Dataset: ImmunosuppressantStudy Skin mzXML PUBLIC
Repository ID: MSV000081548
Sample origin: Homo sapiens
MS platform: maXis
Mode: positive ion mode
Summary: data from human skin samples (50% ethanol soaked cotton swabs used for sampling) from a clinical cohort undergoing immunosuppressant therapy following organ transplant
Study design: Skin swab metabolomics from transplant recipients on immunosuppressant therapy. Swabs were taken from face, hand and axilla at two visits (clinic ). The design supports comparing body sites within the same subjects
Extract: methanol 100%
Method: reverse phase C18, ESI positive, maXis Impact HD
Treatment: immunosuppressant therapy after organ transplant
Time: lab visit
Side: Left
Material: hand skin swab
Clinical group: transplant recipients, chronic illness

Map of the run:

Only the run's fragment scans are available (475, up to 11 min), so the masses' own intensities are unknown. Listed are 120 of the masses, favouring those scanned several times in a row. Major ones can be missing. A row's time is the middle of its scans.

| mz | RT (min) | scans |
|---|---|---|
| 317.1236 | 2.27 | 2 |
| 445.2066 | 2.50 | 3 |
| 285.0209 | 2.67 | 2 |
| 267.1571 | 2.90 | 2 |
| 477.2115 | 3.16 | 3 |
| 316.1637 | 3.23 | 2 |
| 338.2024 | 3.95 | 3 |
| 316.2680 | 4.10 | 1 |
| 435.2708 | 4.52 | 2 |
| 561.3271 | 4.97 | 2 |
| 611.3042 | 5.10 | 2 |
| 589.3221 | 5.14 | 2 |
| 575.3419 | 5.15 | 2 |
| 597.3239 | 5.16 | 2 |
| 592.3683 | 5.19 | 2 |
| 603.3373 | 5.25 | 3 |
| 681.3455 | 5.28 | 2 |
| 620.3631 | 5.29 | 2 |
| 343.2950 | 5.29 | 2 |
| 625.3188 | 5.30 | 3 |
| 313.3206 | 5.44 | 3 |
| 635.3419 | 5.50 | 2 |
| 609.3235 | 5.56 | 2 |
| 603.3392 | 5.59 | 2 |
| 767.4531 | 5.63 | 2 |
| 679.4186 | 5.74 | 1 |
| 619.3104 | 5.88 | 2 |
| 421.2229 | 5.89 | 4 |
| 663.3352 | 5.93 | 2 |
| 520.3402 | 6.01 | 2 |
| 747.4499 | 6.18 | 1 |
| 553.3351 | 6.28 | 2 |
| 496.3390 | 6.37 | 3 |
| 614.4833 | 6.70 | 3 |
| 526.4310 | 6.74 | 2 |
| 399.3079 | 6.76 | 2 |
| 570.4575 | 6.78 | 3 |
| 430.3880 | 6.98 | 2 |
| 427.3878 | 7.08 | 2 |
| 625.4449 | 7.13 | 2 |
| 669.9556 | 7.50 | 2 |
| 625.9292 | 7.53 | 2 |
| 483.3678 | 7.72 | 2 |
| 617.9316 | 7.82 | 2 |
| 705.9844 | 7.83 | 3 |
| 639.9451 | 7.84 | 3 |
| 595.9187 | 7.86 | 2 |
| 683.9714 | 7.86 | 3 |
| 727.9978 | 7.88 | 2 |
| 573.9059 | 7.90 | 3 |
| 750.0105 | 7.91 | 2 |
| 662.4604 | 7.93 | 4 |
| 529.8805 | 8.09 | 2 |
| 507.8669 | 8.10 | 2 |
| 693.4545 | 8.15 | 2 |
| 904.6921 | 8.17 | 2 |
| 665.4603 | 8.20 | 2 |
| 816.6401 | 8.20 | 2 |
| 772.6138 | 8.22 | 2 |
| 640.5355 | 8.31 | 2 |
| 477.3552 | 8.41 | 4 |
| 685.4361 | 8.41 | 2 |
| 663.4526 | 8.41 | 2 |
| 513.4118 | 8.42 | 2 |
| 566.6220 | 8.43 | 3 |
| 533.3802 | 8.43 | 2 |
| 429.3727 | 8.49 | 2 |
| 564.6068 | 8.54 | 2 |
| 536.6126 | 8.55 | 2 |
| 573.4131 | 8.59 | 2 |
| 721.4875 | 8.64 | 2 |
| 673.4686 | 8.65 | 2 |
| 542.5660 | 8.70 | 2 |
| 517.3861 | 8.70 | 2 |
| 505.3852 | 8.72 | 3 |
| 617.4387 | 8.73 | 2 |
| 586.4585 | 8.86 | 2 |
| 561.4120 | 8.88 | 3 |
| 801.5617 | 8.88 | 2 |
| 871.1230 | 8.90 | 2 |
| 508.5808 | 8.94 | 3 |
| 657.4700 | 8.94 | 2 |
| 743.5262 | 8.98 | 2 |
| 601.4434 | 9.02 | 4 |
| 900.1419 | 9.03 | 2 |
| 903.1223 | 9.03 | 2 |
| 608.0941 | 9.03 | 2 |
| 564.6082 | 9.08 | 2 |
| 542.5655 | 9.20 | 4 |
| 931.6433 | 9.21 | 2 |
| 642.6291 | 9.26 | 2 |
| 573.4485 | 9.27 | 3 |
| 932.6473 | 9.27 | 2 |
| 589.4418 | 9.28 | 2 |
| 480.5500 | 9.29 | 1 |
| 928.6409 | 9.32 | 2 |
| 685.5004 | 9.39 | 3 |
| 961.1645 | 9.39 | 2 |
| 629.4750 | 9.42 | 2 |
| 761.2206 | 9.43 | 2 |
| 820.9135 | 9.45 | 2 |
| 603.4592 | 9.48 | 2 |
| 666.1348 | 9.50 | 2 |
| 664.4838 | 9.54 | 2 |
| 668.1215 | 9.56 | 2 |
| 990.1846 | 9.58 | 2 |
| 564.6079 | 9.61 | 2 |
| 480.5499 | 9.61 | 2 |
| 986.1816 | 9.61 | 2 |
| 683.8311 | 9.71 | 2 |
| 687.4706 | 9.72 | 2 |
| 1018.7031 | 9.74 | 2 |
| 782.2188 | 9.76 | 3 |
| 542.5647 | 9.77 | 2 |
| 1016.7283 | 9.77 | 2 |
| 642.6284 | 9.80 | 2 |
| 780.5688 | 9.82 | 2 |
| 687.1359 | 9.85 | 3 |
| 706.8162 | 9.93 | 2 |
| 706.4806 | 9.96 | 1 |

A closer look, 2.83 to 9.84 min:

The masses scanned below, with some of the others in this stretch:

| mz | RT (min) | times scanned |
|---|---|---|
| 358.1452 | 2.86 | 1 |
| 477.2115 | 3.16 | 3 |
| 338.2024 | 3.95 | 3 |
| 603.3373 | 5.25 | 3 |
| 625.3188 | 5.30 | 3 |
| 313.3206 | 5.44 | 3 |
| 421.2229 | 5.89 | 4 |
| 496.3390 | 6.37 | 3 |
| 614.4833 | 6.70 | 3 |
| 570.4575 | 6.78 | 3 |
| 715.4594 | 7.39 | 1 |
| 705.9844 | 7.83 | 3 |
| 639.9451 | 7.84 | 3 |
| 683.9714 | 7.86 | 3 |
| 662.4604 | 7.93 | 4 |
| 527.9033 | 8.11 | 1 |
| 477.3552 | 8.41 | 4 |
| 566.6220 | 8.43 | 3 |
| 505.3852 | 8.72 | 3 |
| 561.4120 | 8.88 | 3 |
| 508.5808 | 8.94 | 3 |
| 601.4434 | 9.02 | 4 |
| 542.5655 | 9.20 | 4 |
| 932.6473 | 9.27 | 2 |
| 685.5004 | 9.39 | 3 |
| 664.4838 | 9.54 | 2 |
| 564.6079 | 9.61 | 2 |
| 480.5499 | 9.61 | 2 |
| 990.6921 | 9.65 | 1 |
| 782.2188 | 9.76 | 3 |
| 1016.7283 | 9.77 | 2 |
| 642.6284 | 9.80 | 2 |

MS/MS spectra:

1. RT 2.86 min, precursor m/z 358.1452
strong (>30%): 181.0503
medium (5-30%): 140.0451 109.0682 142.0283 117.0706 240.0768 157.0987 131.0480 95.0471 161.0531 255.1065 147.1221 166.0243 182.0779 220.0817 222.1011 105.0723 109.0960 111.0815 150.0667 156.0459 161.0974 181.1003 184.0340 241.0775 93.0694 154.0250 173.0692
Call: Low-mass fragments fit 140.0451 C5H6N3O2+, 117.0706 C9H9+, 111.0815 C7H11O+, 93.0694 C7H9+.

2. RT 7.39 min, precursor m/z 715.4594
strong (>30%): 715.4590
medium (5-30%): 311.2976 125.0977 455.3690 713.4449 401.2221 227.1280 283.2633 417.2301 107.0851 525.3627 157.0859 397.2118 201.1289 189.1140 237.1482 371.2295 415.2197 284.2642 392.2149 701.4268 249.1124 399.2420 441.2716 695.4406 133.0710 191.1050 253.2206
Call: Low-mass fragments fit 107.0851 C8H11+.

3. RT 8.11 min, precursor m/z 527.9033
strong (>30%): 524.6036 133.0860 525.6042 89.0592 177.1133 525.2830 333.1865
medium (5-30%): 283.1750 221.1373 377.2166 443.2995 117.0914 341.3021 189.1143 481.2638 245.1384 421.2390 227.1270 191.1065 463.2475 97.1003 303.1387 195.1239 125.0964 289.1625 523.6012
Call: Low-mass fragments fit 117.0914 C6H13O2+, 97.1003 C7H13+, 89.0592 C4H9O2+.

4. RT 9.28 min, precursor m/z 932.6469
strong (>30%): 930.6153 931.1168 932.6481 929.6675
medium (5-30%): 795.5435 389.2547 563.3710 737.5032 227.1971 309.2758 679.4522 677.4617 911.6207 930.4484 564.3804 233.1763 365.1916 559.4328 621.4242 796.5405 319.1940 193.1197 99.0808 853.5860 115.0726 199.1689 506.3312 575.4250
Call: Low-mass fragments fit 99.0808 C6H11O+.

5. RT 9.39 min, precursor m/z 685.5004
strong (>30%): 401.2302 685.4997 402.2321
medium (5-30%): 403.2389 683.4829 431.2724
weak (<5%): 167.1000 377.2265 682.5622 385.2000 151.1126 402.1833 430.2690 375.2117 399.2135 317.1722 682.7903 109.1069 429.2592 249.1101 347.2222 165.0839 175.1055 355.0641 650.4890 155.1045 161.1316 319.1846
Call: Tentative composition C40H70NaO7+. Estimated probability 0.64.
Peak assignments:
  685.4997 = precursor
  401.2302 = C22H34NaO5+
  385.2000 = C21H30NaO5+
  151.1126 = C10H15O+

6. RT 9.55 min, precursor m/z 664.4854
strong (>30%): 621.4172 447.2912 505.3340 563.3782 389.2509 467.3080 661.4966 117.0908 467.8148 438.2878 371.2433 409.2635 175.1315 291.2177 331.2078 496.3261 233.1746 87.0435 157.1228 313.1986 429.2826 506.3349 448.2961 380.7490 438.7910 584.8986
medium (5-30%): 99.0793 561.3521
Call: Low-mass fragments fit 157.1228 C9H17O2+, 87.0435 C4H7O2+.

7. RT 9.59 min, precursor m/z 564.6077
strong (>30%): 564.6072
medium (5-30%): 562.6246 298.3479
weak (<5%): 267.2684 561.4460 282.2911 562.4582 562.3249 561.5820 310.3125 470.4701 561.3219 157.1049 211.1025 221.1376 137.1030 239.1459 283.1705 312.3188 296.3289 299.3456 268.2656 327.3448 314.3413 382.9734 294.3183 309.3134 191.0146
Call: Tentative composition C38H78NO+.

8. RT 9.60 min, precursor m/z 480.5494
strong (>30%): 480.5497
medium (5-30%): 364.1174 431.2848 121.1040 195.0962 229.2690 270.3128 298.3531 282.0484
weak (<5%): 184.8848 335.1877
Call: Tentative composition C33H70N+.

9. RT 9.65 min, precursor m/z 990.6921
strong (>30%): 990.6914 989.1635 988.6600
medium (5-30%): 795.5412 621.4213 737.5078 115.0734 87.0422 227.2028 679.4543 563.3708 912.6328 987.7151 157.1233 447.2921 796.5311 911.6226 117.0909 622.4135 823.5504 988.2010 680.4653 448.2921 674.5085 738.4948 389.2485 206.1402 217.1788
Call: Low-mass fragments fit 157.1233 C9H17O2+.

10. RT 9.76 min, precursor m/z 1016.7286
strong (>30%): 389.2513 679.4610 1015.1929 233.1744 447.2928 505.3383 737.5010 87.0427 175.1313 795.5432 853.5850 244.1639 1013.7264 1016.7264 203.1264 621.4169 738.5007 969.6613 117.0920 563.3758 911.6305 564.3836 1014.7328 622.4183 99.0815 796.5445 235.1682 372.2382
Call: Low-mass fragments fit 117.0920 C6H13O2+, 99.0815 C6H11O+.

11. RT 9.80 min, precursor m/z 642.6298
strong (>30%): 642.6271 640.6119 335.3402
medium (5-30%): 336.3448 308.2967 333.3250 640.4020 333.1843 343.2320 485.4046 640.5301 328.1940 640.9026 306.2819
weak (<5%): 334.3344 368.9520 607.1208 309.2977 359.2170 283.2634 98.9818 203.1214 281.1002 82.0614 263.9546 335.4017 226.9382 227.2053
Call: Tentative composition C42H80N3O+.

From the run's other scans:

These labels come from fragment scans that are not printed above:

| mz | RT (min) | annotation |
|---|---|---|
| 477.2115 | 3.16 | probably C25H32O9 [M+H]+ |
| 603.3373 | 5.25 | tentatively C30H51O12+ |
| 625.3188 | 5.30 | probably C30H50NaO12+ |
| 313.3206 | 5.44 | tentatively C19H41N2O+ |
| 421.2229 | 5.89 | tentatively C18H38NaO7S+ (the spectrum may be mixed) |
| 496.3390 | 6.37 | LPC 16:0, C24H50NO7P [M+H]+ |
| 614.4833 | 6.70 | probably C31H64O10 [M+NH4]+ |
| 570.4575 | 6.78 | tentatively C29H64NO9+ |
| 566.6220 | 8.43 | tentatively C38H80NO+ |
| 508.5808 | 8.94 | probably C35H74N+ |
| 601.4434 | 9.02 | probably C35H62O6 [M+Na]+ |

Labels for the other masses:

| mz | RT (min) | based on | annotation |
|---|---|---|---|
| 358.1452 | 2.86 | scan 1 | unknown |
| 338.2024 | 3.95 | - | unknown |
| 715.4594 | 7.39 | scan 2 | unknown |
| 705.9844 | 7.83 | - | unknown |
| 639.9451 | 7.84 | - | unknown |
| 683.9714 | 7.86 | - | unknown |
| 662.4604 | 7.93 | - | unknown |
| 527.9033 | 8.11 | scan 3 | unknown |
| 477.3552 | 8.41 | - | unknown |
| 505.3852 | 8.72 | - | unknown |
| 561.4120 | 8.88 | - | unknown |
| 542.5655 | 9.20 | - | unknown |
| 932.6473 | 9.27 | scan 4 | unknown |
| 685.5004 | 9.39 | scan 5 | tentatively C40H70NaO7+ |
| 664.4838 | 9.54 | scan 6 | unknown |
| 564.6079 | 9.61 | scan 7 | tentatively C38H78NO+ |
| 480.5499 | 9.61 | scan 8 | tentatively C33H70N+ |
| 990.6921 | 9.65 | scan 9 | unknown |
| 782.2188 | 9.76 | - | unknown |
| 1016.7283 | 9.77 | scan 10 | unknown |
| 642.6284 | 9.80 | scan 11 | tentatively C42H80N3O+ |